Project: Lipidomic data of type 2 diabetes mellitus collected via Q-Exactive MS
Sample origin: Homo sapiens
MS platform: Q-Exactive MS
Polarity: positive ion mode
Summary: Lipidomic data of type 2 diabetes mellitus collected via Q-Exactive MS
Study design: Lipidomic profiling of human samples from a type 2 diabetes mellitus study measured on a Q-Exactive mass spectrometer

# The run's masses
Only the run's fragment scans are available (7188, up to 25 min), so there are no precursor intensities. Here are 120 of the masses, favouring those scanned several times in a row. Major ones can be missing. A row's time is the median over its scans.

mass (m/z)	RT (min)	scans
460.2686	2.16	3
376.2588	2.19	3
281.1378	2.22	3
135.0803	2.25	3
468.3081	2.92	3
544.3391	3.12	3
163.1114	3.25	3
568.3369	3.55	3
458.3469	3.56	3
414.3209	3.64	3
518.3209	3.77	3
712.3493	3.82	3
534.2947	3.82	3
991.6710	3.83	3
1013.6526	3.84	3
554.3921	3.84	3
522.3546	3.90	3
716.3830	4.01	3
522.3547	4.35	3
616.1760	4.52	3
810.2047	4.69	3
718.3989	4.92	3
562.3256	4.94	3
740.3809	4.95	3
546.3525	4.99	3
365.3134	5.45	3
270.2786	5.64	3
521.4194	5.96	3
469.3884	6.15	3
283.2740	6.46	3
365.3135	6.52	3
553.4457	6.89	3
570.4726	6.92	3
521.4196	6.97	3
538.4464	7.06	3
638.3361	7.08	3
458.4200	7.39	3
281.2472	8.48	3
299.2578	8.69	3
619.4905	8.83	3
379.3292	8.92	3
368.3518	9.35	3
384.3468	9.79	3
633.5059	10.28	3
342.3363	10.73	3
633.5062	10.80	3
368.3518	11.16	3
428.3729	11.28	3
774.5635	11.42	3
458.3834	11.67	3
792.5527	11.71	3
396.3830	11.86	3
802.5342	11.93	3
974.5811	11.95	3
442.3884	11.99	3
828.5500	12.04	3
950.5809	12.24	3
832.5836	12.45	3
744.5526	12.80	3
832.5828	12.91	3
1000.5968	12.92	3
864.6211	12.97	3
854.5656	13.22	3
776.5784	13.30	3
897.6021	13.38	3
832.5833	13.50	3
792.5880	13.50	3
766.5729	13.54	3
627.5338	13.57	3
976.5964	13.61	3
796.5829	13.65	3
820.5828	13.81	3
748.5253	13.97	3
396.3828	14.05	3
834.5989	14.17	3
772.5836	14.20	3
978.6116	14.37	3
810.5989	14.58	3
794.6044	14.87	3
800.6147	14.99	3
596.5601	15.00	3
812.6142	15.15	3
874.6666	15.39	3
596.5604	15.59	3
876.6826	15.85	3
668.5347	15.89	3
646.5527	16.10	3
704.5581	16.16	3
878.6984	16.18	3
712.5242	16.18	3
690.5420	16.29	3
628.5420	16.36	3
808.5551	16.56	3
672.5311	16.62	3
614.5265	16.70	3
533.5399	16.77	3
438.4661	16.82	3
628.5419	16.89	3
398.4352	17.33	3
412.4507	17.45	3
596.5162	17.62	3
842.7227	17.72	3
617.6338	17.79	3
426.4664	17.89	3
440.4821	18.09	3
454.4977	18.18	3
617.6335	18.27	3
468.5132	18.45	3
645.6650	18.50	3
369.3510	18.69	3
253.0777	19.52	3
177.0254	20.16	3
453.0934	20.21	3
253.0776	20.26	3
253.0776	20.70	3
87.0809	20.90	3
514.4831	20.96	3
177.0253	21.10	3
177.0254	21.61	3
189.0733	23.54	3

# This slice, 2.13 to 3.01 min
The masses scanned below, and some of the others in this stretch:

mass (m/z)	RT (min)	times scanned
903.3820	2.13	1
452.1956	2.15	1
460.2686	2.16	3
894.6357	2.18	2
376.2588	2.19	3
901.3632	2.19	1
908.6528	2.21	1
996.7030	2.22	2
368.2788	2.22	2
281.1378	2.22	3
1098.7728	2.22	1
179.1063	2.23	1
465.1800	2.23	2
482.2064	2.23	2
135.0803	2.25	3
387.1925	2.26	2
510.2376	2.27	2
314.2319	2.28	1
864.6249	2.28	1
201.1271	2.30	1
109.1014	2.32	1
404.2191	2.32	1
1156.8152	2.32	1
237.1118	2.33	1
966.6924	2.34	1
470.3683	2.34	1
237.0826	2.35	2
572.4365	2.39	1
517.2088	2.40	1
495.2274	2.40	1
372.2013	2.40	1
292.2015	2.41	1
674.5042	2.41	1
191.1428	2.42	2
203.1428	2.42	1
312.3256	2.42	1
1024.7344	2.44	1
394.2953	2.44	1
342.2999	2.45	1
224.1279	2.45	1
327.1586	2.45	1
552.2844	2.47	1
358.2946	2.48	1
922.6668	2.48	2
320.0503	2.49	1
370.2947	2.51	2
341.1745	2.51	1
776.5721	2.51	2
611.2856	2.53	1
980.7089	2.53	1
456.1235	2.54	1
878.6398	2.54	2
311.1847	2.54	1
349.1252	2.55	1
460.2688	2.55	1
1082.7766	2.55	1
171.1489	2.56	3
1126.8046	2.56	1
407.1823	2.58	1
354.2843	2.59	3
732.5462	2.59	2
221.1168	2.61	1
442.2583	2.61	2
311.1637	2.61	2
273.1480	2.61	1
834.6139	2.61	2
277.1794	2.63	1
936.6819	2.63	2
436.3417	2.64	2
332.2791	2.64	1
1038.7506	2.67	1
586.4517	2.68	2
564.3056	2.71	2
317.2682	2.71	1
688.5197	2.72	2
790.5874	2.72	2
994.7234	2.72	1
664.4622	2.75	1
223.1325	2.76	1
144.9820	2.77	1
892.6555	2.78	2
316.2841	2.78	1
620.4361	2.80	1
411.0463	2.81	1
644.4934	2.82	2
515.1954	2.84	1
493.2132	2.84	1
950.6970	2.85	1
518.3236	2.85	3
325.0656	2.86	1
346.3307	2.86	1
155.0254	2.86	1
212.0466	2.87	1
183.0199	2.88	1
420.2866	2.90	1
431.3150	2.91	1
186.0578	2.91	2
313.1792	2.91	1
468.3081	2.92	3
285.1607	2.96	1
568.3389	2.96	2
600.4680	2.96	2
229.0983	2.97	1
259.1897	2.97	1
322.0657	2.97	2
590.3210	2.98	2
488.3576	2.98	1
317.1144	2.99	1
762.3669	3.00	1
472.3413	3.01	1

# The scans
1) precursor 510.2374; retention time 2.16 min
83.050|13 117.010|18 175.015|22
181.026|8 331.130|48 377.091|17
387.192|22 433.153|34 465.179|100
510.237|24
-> By mass alone: 83.050 C5H7O+.

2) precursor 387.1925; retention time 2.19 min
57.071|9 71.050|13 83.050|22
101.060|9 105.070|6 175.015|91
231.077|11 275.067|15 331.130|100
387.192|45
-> Tentative composition C21H27N2O5+.
Annotated peaks:
- 57.071 C4H9+
- 71.050 C4H7O+
- 83.050 C5H7O+
- 101.060 C5H9O2+
- 105.070 C8H9+
- 231.077 C12H11N2O3+
- 275.067 C13H11N2O5+
- 331.130 C17H19N2O5+ (loss of C4H8)
- 387.192 C21H27N2O5+ (precursor)

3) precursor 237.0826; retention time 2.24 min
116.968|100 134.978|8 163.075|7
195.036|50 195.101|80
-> Reads as inorganic or metal-containing ion.

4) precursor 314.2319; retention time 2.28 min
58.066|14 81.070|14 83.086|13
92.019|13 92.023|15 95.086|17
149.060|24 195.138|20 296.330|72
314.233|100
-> Tentative composition C17H32NO4+.
Annotated peaks:
- 58.066 C3H8N+
- 81.070 C6H9+
- 83.086 C6H11+
- 95.086 C7H11+
- 149.060 C9H9O2+
- 195.138 C12H19O2+
- 314.233 C17H32NO4+ (precursor)

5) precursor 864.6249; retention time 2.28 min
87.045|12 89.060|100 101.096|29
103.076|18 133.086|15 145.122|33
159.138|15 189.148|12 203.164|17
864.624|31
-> By mass alone: 133.086 C6H13O3+, 103.076 C5H11O2+, 101.096 C6H13O+, 89.060 C4H9O2+, 87.045 C4H7O2+. Possible markers: 133.086 (polyethylene glycol unit), 89.060 (polyethylene glycol unit).

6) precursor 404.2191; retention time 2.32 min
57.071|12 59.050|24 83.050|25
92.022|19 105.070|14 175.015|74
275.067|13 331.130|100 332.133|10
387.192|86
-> Reads as metal adduct ion.

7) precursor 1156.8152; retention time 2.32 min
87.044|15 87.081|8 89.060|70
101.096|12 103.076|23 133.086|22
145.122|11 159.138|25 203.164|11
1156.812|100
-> By mass alone: 145.122 C8H17O2+, 103.076 C5H11O2+, 101.096 C6H13O+, 89.060 C4H9O2+, 87.081 C5H11O+, 87.044 C4H7O2+. Possible markers: 89.060 (polyethylene glycol unit).

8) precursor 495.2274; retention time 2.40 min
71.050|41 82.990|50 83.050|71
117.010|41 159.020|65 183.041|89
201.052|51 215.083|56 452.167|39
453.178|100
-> By mass alone: 83.050 C5H7O+, 71.050 C4H7O+.

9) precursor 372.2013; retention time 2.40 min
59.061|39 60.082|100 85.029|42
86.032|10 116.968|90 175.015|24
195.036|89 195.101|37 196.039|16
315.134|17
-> Tentative composition C18H30NO7+.

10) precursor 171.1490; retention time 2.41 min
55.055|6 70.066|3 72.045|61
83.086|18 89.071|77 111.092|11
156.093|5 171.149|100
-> Ion C9H19N2O+, likely [M+H]+ of C9H18N2O; structure open.
Annotated peaks:
- 55.055 C4H7+
- 70.066 C4H8N+
- 72.045 C3H6NO+ (loss of C6H13N)
- 83.086 C6H11+ (loss of C3H8N2O)
- 89.071 C3H9N2O+ (loss of C6H10)
- 111.092 C6H11N2+ (loss of C3H8O)
- 171.149 C9H19N2O+ (precursor)
Ranked candidates for C9H18N2O [M+H]+:
- 3-Cyclohexyl-1,1-dimethylurea, CN(C)C(=O)NC1CCCCC1 0.28
- not listed 0.72

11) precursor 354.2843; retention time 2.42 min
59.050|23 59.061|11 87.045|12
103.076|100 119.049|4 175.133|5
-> Ion C17H40NO6+, likely [M+NH4]+ of C17H36O6; structure open. Likely class: Organooxygen compounds.
Annotated peaks:
- 59.050 C3H7O+
- 87.045 C4H7O2+
- 103.076 C5H11O2+
- 119.049 C8H7O+
- 175.133 C9H19O3+
Ranked candidates for C17H36O6 [M+NH4]+:
- CCCCOCCOCCOCOCCOCCOCCCC 0.42
- not listed 0.58

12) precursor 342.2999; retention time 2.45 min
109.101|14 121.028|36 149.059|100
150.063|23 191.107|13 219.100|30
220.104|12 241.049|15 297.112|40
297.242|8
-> Tentative composition C20H40NO3+.

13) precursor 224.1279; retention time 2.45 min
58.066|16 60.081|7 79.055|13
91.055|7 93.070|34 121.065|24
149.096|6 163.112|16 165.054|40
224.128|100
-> Ion formula C12H18NO3+; adduct and structure open.
Annotated peaks:
- 58.066 C3H8N+
- 60.081 C3H10N+
- 79.055 C6H7+
- 91.055 C7H7+
- 93.070 C7H9+
- 121.065 C8H9O+
- 149.096 C10H13O+ (loss of C2H5NO2)
- 163.112 C11H15O+ (loss of CH3NO2)
- 165.054 C9H9O3+ (loss of C3H9N)
- 224.128 C12H18NO3+ (precursor)
Ranked candidates for C12H18NO3 [M]+:
- tyrosine betaine, C[N+](C)(C)C(Cc1ccc(O)cc1)C(=O)O 0.10
- C[N+](C)(C)CC(OC(=O)O)c1ccccc1 (in silico) 0.05
- not listed 0.85

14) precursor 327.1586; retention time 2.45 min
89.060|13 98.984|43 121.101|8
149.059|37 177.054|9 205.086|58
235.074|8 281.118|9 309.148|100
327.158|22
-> Ion C20H23O4+, likely [M+H]+ of C20H22O4; structure open.

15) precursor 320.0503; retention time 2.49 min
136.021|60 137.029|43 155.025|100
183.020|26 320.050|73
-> Ion C16H15ClNO2S+, likely [M+H]+ of C16H14ClNO2S; structure open. Likely class: Carboxylic acids and derivatives.
Annotated peaks:
- 136.021 C7H6NS+
- 137.029 C7H7NS+•
- 155.025 C8H8ClO+
- 183.020 C9H8ClO2+
- 320.050 C16H15ClNO2S+ (precursor)

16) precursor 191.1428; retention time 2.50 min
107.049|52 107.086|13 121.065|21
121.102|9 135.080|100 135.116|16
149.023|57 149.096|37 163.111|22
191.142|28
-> Ion formula C13H19O+; adduct and structure open.
Annotated peaks:
- 107.049 C7H7O+ (loss of C6H12)
- 107.086 C8H11+ (loss of C5H8O)
- 121.065 C8H9O+ (loss of C5H10)
- 121.102 C9H13+ (loss of C4H6O)
- 135.080 C9H11O+ (loss of C4H8)
- 135.116 C10H15+ (loss of C3H4O)
- 149.096 C10H13O+ (loss of C3H6)
- 163.111 C11H15O+ (loss of C2H4)
- 191.142 C13H19O+ (precursor)

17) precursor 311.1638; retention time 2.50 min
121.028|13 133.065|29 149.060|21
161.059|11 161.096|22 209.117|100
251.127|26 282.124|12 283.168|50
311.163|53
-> Ion formula C20H23O3+; adduct and structure open.
Annotated peaks:
- 121.028 C7H5O2+
- 133.065 C9H9O+
- 149.060 C9H9O2+
- 161.059 C10H9O2+
- 161.096 C11H13O+
- 209.117 C12H17O3+
- 311.163 C20H23O3+ (precursor)

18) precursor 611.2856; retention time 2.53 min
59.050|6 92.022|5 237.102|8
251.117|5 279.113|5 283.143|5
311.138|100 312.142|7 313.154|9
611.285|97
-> Ion formula C35H39N4O6+; adduct and structure open.

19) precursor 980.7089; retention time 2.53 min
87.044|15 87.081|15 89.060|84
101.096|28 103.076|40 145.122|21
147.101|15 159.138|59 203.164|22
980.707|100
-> By mass alone: 145.122 C8H17O2+, 103.076 C5H11O2+, 101.096 C6H13O+, 89.060 C4H9O2+, 87.081 C5H11O+, 87.044 C4H7O2+. Possible markers: 89.060 (polyethylene glycol unit).

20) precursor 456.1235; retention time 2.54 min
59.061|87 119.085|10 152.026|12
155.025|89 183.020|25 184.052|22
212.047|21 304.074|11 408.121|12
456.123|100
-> Mass differences fit CH4S to 408.121. By mass alone: 119.085 C9H11+.

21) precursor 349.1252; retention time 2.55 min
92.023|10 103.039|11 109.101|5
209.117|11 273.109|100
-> Tentative composition C16H22NaO7+. This ion alone may not settle the call.

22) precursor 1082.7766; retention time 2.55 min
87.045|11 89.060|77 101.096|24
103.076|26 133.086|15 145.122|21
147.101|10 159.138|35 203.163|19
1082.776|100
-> By mass alone: 147.101 C7H15O3+, 145.122 C8H17O2+, 103.076 C5H11O2+, 101.096 C6H13O+, 89.060 C4H9O2+, 87.045 C4H7O2+. Possible markers: 89.060 (polyethylene glycol unit).

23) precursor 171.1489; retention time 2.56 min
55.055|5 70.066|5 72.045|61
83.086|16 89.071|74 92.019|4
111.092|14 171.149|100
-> Ion C9H19N2O+, likely [M+H]+ of C9H18N2O; structure open.
Annotated peaks:
- 55.055 C4H7+
- 70.066 C4H8N+
- 72.045 C3H6NO+ (loss of C6H13N)
- 83.086 C6H11+ (loss of C3H8N2O)
- 89.071 C3H9N2O+ (loss of C6H10)
- 111.092 C6H11N2+ (loss of C3H8O)
- 171.149 C9H19N2O+ (precursor)
Ranked candidates for C9H18N2O [M+H]+:
- 3-Cyclohexyl-1,1-dimethylurea, CN(C)C(=O)NC1CCCCC1 0.28
- not listed 0.72

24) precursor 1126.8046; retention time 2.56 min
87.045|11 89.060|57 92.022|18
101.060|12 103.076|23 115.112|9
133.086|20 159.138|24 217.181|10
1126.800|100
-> By mass alone: 133.086 C6H13O3+, 115.112 C7H15O+, 103.076 C5H11O2+, 101.060 C5H9O2+, 89.060 C4H9O2+, 87.045 C4H7O2+. Possible markers: 133.086 (polyethylene glycol unit), 89.060 (polyethylene glycol unit).

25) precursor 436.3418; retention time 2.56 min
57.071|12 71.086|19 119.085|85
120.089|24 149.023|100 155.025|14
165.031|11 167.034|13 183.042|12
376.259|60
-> Ion C26H46NO4+, likely [M+NH4]+ of C26H42O4; structure open. Likely class: Benzene and substituted derivatives.
Annotated peaks:
- 57.071 C4H9+
- 71.086 C5H11+
- 119.085 C9H11+
- 149.023 C8H5O3+
- 167.034 C8H7O4+

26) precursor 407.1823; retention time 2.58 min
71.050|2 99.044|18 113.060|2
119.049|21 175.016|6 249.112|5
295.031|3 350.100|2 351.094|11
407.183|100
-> By mass alone: 113.060 C6H9O2+, 99.044 C5H7O2+, 71.050 C4H7O+.

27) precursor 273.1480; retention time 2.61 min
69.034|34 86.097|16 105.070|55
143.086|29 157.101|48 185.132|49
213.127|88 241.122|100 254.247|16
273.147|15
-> Mass differences fit CH4O to 241.122, C2H4O2 to 213.127. By mass alone: 143.086 C11H11+, 105.070 C8H9+, 86.097 C5H12N+. Possible markers: 86.097 (leucine or isoleucine immonium).

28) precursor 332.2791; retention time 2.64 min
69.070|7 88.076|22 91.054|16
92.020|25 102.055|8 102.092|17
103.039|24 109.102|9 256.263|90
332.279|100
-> Tentative composition C18H38NO4+.

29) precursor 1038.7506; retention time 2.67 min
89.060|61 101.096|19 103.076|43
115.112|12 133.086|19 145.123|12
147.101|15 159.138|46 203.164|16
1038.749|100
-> Tentative composition C51H108NO19+.
Annotated peaks:
- 89.060 C4H9O2+
- 101.096 C6H13O+
- 103.076 C5H11O2+
- 115.112 C7H15O+
- 133.086 C6H13O3+
- 145.123 C8H17O2+
- 147.101 C7H15O3+
- 159.138 C9H19O2+
- 203.164 C11H23O3+
- 1038.749 C51H108NO19+ (precursor)

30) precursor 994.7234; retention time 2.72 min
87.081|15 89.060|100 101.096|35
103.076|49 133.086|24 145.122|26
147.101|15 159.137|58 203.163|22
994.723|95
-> Tentative composition C49H104NO18+.
Annotated peaks:
- 87.081 C5H11O+
- 89.060 C4H9O2+
- 101.096 C6H13O+
- 103.076 C5H11O2+
- 133.086 C6H13O3+
- 145.122 C8H17O2+
- 147.101 C7H15O3+
- 159.137 C9H19O2+
- 994.723 C49H104NO18+ (precursor)

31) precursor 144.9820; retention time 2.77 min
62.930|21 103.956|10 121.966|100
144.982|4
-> Reads as inorganic or metal-containing ion.

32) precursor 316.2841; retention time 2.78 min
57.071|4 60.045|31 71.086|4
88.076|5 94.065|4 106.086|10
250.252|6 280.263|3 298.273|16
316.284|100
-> Ion C18H38NO3+, likely [M+H]+ of C18H37NO3; structure open.
Annotated peaks:
- 57.071 C4H9+
- 60.045 C2H6NO+
- 71.086 C5H11+
- 88.076 C4H10NO+
- 94.065 C6H8N+
- 106.086 C4H12NO2+
- 280.263 C18H34NO+ (loss of 2 H2O)
- 316.284 C18H38NO3+ (precursor)

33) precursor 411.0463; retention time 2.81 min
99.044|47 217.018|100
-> By mass alone: 99.044 C5H7O2+. Candidate ion formulas, none certain: C11H17N4O9P2+ 0.18.

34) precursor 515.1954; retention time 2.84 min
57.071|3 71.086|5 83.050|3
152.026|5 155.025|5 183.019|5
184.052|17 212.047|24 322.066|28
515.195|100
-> By mass alone: 83.050 C5H7O+, 71.086 C5H11+. Candidate ion formulas, none certain: C25H31N4O6S+ 0.15; C19H32N4NaO11+ 0.08.

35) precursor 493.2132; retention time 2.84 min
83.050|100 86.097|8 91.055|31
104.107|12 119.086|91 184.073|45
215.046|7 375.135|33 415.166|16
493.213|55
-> By mass alone: 119.086 C9H11+, 104.107 C5H14NO+, 91.055 C7H7+, 86.097 C5H12N+, 83.050 C5H7O+. Possible markers: 91.055 (benzyl or tropylium).

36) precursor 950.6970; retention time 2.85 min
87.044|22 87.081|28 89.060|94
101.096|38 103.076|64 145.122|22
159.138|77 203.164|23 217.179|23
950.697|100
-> Ion C47H100NO17+, likely [M+NH4]+ of C47H96O17; structure open. Likely class: Organooxygen compounds.
Annotated peaks:
- 87.044 C4H7O2+
- 87.081 C5H11O+
- 89.060 C4H9O2+
- 101.096 C6H13O+
- 103.076 C5H11O2+
- 145.122 C8H17O2+
- 159.138 C9H19O2+
- 203.164 C11H23O3+
- 950.697 C47H100NO17+ (precursor)

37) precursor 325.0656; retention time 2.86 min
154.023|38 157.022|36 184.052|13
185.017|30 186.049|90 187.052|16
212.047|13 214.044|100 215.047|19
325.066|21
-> Candidate ion formulas, none certain: C13H13N2O8+ 0.16.

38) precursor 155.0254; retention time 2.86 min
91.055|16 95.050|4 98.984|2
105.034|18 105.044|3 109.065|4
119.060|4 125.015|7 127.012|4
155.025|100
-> Ion C8H8ClO+, likely [M+H]+ of C8H7ClO; structure open.
Annotated peaks:
- 91.055 C7H7+ (loss of CHClO)
- 95.050 C6H7O+ (loss of C2HCl)
- 105.034 C7H5O+ (loss of CH3Cl)
- 125.015 C7H6Cl+ (loss of CH2O)
- 155.025 C8H8ClO+ (precursor)
Ranked candidates for C8H7ClO [M+H]+:
- Phenacyl chloride, O=C(CCl)c1ccccc1 0.35
- 1-(2-chlorophenyl)ethanone, CC(=O)c1ccccc1Cl 0.03
- not listed 0.62

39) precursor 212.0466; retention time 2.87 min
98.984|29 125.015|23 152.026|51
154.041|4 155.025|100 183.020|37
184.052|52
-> Mass differences fit CO to 184.052, C2H4O2 to 152.026.

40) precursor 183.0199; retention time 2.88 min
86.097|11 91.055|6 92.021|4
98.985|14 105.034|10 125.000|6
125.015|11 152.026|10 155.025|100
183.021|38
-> Mass differences fit CO to 155.025. By mass alone: 91.055 C7H7+.

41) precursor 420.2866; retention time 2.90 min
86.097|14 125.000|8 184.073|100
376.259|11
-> Tentative composition C21H43NO5P+.
Annotated peaks:
- 86.097 C5H12N+
- 125.000 C2H6O4P+
- 184.073 C5H15NO4P+

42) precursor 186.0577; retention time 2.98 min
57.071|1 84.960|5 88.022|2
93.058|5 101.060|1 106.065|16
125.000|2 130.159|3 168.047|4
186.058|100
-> Tentative composition C8H12NO2S+.
Annotated peaks:
- 57.071 C4H9+
- 88.022 C3H6NS+ (loss of C5H6O2)
- 93.058 C6H7N+•
- 101.060 C5H9O2+ (loss of C3H3NS)
- 106.065 C7H8N+ (loss of CH4O2S)
- 186.058 C8H12NO2S+ (precursor)

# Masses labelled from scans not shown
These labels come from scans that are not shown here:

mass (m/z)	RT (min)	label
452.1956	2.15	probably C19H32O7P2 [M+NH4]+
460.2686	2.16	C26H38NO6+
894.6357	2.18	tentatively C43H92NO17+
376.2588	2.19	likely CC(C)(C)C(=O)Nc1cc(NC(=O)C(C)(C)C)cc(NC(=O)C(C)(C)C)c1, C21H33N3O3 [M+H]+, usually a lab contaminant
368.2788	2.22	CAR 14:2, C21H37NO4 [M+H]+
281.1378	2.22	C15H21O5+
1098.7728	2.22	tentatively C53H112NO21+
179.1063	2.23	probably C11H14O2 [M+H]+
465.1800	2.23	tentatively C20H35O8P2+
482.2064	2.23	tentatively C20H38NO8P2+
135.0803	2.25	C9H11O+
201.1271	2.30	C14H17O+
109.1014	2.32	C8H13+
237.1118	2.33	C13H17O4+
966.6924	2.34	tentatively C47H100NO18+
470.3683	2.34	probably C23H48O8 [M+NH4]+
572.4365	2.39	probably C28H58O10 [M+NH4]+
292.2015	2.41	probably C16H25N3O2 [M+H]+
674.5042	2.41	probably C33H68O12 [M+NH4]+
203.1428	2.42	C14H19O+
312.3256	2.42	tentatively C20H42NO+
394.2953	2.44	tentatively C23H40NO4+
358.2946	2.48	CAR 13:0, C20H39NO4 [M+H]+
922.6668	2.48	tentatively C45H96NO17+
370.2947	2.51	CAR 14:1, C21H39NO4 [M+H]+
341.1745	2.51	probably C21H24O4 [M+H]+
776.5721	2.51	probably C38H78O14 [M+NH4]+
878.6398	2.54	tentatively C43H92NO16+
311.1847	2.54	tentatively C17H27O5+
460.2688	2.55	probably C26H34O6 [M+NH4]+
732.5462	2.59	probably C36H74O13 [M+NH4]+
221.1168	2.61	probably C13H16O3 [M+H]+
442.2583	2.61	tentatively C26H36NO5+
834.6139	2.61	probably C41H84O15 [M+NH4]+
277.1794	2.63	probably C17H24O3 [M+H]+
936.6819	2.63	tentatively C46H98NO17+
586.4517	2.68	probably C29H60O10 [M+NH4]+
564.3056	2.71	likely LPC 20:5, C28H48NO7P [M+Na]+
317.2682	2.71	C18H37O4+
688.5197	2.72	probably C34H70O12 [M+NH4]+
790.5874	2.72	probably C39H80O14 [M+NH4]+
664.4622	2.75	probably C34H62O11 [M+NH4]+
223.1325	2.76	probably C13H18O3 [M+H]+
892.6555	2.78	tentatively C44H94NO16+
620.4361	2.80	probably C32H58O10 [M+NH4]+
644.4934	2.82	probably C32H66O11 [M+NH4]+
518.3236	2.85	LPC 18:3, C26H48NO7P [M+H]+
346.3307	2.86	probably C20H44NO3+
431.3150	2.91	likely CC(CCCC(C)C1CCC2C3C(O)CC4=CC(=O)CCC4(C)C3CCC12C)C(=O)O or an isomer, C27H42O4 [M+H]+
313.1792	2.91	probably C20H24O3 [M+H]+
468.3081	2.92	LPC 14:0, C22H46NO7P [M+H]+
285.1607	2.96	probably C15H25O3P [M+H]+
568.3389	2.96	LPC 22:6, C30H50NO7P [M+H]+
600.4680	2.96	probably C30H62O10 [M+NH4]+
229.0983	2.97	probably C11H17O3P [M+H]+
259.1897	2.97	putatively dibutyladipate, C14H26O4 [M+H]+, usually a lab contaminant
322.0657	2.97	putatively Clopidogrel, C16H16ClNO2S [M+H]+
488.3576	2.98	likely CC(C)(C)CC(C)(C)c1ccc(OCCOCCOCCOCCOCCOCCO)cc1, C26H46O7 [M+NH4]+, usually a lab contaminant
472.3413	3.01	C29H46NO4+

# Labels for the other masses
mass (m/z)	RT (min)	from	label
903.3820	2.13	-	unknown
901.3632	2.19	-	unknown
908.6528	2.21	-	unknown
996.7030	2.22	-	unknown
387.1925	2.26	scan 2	tentatively C21H27N2O5+
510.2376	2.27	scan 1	unknown
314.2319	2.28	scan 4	tentatively C17H32NO4+
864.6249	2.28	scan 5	unknown
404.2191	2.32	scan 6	probably a metal adduct ion
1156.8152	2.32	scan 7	unknown
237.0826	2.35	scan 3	probably an inorganic or metal-containing ion
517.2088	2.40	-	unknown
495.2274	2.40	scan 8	unknown
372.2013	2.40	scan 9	tentatively C18H30NO7+
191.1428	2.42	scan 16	C13H19O+
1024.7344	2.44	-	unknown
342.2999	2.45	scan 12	tentatively C20H40NO3+
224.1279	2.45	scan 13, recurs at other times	C12H18NO3+ (perhaps background, or a peak's tail)
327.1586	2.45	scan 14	probably C20H22O4 [M+H]+
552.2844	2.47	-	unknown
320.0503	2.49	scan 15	probably C16H14ClNO2S [M+H]+
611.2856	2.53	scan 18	probably C35H39N4O6+
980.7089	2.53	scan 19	unknown
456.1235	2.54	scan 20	unknown
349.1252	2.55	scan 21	tentatively C16H22NaO7+
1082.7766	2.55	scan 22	unknown
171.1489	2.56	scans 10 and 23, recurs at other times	probably C9H18N2O [M+H]+ (perhaps background, or a peak's tail)
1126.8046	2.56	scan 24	unknown
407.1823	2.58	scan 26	unknown
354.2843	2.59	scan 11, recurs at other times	probably C17H36O6 [M+NH4]+ (perhaps background, or a peak's tail)
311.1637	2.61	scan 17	C20H23O3+
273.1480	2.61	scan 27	unknown
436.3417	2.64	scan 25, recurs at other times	probably C26H42O4 [M+NH4]+ (perhaps background, or a peak's tail)
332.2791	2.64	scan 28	tentatively C18H38NO4+
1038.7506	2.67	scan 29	tentatively C51H108NO19+
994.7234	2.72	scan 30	tentatively C49H104NO18+
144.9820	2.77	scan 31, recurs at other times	probably an inorganic or metal-containing ion (perhaps background, or a peak's tail)
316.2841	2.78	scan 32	probably C18H37NO3 [M+H]+
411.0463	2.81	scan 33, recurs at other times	unknown (perhaps background, or a peak's tail)
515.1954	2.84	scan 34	unknown
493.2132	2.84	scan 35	unknown
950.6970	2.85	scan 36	probably C47H96O17 [M+NH4]+
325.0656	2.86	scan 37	unknown
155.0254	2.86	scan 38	probably C8H7ClO [M+H]+
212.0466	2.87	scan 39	unknown
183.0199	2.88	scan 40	unknown
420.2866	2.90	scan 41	tentatively C21H43NO5P+
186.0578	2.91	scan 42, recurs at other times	tentatively C8H12NO2S+ (perhaps background, or a peak's tail)
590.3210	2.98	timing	probably [M+Na]+ of the molecule that gives 568.3389 (LPC 22:6)
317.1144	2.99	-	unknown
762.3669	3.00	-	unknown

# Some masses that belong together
- At 2.96 min, 2 masses probably come from one molecule, LPC 22:6 (C30H50NO7P): 568.3389 [M+H]+ and 590.3210 [M+Na]+.